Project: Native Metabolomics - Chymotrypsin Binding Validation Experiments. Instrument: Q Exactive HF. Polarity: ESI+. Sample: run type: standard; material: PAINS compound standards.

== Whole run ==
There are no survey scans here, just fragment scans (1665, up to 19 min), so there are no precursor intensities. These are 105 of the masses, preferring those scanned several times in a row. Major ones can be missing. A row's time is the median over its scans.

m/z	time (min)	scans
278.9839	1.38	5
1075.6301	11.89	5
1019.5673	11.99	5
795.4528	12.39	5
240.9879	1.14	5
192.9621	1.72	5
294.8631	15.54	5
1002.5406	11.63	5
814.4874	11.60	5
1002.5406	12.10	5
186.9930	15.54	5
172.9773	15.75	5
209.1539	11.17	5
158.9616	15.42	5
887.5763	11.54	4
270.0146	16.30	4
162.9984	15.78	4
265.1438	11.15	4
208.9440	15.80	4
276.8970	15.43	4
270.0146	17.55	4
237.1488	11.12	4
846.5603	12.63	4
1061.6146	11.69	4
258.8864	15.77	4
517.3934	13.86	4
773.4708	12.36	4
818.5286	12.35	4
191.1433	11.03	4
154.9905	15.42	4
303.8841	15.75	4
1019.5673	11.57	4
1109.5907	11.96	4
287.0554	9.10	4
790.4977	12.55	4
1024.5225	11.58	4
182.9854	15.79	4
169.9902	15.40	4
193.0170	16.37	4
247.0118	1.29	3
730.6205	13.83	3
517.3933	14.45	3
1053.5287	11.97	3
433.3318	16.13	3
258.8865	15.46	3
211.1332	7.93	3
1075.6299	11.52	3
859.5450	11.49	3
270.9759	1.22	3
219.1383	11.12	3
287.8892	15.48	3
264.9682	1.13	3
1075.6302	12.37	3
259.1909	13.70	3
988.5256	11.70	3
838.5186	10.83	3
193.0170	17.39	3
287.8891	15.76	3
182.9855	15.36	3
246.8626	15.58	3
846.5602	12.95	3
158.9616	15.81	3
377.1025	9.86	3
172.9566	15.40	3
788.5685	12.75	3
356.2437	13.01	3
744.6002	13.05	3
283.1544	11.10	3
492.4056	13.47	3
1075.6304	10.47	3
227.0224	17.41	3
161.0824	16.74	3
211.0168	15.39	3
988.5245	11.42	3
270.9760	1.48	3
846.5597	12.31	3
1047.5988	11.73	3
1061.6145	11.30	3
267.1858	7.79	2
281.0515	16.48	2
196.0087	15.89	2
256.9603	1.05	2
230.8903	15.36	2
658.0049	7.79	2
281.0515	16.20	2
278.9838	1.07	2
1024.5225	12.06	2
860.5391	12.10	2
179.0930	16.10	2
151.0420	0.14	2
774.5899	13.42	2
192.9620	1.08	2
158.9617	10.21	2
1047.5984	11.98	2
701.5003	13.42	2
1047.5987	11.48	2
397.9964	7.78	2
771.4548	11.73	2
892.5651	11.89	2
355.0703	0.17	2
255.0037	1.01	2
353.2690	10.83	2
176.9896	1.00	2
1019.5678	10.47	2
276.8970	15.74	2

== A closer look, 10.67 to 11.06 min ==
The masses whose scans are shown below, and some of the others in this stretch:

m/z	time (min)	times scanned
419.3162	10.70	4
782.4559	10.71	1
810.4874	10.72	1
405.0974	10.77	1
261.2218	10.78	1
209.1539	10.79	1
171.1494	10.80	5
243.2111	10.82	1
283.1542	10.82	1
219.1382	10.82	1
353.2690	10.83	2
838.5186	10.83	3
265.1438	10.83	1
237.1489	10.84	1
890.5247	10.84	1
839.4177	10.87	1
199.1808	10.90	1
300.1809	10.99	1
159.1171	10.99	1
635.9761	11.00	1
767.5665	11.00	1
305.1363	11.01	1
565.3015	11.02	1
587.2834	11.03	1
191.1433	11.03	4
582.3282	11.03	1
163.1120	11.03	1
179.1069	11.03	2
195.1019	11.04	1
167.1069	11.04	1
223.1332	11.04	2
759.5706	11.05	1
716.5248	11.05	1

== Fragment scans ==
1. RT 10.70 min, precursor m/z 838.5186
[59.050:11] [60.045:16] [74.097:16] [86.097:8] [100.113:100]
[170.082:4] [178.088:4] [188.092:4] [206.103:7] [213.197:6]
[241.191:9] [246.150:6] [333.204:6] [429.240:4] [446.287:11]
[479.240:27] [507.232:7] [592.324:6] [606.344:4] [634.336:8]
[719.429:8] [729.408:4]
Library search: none. No confident formula. By mass alone: 100.113 C6H14N+, 86.097 C5H12N+, 74.097 C4H12N+.

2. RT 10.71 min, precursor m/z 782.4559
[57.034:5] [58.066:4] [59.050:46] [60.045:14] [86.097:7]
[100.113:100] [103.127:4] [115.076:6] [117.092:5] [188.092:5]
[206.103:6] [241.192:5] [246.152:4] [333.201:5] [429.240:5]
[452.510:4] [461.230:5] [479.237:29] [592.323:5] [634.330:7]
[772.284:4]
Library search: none. No confident formula. By mass alone: 115.076 C6H11O2+, 100.113 C6H14N+, 86.097 C5H12N+.

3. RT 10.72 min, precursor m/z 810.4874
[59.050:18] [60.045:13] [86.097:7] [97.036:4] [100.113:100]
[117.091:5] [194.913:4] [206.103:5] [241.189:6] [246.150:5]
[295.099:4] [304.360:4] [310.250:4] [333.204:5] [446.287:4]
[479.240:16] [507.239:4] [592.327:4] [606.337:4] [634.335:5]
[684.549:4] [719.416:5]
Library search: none. No confident formula. By mass alone: 100.113 C6H14N+, 86.097 C5H12N+, 60.045 C2H6NO+.

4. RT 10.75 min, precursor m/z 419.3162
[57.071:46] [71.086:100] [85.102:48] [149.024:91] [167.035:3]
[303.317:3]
Level 4: C26H42O4 | [M+H]+.

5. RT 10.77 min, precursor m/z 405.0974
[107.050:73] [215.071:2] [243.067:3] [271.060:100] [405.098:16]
Best ion formula, uncertain: C23H17O7+.
Chance of each structure for C23H16O7 [M+H]+: 0.17 Cc1cccc(O)c1C(=O)Oc1ccc(-c2coc3cc(O)cc(O)c3c2=O)cc1; 0.83 other

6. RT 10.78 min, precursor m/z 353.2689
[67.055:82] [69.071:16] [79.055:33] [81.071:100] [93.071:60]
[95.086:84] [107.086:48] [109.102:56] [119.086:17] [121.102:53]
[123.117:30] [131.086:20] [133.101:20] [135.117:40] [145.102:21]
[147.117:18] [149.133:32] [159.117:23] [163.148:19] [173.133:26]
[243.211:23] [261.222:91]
[M+H]+ of MG 18:3, C21H36O4.

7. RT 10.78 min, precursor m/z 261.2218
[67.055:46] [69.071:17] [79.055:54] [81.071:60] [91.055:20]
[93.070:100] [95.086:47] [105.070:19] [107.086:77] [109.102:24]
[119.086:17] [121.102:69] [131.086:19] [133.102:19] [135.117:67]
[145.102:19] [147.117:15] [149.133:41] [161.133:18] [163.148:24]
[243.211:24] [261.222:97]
Ion formula C18H29O+; adduct and structure open.

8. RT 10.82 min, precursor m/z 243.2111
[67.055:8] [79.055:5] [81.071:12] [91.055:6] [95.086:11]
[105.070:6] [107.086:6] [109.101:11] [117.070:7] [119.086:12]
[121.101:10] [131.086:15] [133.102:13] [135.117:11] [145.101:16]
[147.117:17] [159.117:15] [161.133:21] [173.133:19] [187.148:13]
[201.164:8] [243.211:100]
Ion formula C18H27+; adduct and structure open.

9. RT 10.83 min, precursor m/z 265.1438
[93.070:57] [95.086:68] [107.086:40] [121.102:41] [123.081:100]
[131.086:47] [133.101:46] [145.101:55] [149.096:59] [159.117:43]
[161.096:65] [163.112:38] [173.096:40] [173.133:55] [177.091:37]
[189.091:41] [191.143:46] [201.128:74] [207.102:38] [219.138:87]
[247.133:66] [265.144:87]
Ion formula C15H21O4+; adduct and structure open.

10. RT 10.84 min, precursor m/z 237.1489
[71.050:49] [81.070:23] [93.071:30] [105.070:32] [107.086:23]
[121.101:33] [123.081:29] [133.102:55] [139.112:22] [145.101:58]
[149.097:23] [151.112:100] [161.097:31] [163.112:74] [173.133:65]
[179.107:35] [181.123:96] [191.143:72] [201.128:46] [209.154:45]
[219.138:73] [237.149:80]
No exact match. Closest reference: artemisinin, CC1CCC2C(C)C(=O)OC3OC4(C)CCC1C32OO4 ([M+H-H2O]+ 265.1434), shifted by -27.9949 (-CO). That gives C14H21O3+. The scaffold is a hypothesis.

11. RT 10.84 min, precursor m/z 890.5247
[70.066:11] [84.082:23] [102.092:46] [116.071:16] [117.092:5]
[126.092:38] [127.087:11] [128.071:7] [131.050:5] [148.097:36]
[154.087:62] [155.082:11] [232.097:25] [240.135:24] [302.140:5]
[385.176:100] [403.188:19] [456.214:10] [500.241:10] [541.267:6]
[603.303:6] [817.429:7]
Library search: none. No confident formula. By mass alone: 154.087 C8H12NO2+, 148.097 C6H14NO3+, 126.092 C7H12NO+, 102.092 C5H12NO+, 84.082 C5H10N+.

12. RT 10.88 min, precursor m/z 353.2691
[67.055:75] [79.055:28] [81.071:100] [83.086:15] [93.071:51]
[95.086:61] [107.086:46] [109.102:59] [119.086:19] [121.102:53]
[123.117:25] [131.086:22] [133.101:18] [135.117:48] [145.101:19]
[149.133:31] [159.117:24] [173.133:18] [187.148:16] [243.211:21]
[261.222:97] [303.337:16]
C21H36O4, seen as [M+H]+: MG 18:3. Class: monoacylglycerol.

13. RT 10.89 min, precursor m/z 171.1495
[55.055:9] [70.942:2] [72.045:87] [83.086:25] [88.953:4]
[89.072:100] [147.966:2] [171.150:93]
C9H19N2O+; most likely C9H18N2O as [M+H]+. No structure assigned.
Chance of each structure for C9H18N2O [M+H]+: 0.24 3-Cyclohexyl-1,1-dimethylurea, CN(C)C(=O)NC1CCCCC1; 0.76 other

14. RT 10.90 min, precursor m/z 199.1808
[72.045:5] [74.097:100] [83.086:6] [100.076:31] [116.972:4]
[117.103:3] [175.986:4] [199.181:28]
C11H23N2O+; most likely C11H22N2O as [M+H]+. No structure assigned. Likely class: Organic carbonic acids and derivatives.
Chance of each structure for C11H22N2O [M+H]+: 0.20 3-cyclohexyl-1,1-diethylurea, CCN(CC)C(=O)NC1CCCCC1; 0.80 other

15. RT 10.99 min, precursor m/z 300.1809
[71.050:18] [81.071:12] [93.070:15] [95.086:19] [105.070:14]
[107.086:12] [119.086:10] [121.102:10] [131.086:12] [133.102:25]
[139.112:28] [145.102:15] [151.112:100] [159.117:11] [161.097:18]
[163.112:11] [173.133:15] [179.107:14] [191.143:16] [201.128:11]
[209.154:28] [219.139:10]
Neutral formula C15H22O5 ([M+NH4]+); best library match artemisinin, SMILES CC1CCC2C(C)C(=O)OC3OC4(C)CCC1C32OO4. Compound class: Prenol lipids.

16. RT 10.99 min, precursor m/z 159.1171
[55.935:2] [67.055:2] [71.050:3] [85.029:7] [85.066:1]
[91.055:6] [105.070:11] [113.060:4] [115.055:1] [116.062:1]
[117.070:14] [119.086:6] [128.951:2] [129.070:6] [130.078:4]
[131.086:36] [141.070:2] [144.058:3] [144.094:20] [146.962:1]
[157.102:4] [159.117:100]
Ion formula C12H15+; adduct and structure open.

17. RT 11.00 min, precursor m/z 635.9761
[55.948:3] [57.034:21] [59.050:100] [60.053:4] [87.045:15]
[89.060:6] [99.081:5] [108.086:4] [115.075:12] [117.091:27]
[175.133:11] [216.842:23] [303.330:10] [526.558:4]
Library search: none. No confident formula. By mass alone: 117.091 C6H13O2+, 115.075 C6H11O2+, 99.081 C6H11O+, 89.060 C4H9O2+, 87.045 C4H7O2+.

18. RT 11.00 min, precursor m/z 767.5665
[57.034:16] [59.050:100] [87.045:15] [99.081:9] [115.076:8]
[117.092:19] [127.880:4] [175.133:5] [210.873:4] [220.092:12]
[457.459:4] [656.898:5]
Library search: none. No confident formula. By mass alone: 117.092 C6H13O2+, 115.076 C6H11O2+, 99.081 C6H11O+.

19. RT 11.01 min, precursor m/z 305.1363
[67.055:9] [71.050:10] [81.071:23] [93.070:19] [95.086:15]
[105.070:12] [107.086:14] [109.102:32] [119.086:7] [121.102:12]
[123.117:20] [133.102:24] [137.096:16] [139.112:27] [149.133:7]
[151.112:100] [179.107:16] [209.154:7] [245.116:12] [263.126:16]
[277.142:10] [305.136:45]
Comes out with scan 15, and the two masses fit one molecule, C15H22O5, as [M+NH4]+ there and [M+Na]+ here. Putatively artemisinin (C15H22O5, [M+Na]+): CC1CCC2C(C)C(=O)OC3OC4(C)CCC1C32OO4 No standard was run, so an isomer is possible. Belongs to Lipids and lipid-like molecules > Prenol lipids.

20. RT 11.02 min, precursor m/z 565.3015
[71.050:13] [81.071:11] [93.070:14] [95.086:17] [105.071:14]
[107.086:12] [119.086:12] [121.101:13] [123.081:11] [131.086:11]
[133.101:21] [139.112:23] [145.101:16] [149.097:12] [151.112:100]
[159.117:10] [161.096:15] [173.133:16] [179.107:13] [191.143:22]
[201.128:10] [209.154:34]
Elutes with scan 15, and the two masses fit one molecule, C15H22O5, as [M+NH4]+ there and [2M+H]+ here. The ion is then C30H45O10+.

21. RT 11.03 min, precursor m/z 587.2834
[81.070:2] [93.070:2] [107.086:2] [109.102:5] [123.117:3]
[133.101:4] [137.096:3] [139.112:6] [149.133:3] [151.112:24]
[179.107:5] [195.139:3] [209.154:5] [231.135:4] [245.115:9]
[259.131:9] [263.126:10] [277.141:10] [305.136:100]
Elutes with scan 15, and the two masses fit one molecule, C15H22O5, as [M+NH4]+ there and [2M+Na]+ here. So this ion is probably C30H44NaO10+.

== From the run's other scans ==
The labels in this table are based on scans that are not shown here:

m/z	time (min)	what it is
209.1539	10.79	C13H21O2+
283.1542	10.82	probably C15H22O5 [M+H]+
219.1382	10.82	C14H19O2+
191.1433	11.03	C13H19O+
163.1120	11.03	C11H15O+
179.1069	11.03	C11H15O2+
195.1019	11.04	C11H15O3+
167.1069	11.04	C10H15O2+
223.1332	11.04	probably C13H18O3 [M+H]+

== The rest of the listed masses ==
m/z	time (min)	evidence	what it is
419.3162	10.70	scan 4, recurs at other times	probably C26H42O4 [M+H]+ (perhaps background, or a peak's tail)
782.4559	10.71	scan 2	no label
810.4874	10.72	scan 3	no label
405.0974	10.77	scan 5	tentatively C23H17O7+
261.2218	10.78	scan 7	C18H29O+
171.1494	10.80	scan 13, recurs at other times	probably C9H18N2O [M+H]+ (perhaps background, or a peak's tail)
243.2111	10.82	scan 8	C18H27+
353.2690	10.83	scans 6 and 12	MG 18:3, C21H36O4 [M+H]+
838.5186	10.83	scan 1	no label
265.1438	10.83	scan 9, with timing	probably [M+H-H2O]+ of the molecule that gives 283.1542 (C15H22O5)
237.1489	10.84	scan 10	C14H21O3+
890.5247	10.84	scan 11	no label
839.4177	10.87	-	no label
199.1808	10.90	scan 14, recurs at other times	probably C11H22N2O [M+H]+ (perhaps background, or a peak's tail)
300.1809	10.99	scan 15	putatively artemisinin, C15H22O5 [M+NH4]+
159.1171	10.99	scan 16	C12H15+
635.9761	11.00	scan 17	no label
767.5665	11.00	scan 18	no label
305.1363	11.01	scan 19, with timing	probably [M+Na]+ of the molecule that gives 300.1809 (putatively artemisinin)
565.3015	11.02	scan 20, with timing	probably [2M+H]+ of the molecule that gives 300.1809 (putatively artemisinin)
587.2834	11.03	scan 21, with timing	probably [2M+Na]+ of the molecule that gives 300.1809 (putatively artemisinin)
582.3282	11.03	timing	probably [2M+NH4]+ of the molecule that gives 300.1809 (putatively artemisinin)
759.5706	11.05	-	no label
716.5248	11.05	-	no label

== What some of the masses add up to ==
- At 10.82 min, 2 masses probably come from one molecule, C15H22O5: 283.1542 [M+H]+ and 265.1438 [M+H-H2O]+.
- At 10.99 min, 5 masses probably come from one molecule, putatively artemisinin (C15H22O5): 300.1809 [M+NH4]+, 305.1363 [M+Na]+, 565.3015 [2M+H]+, 587.2834 [2M+Na]+ and 582.3282 [2M+NH4]+.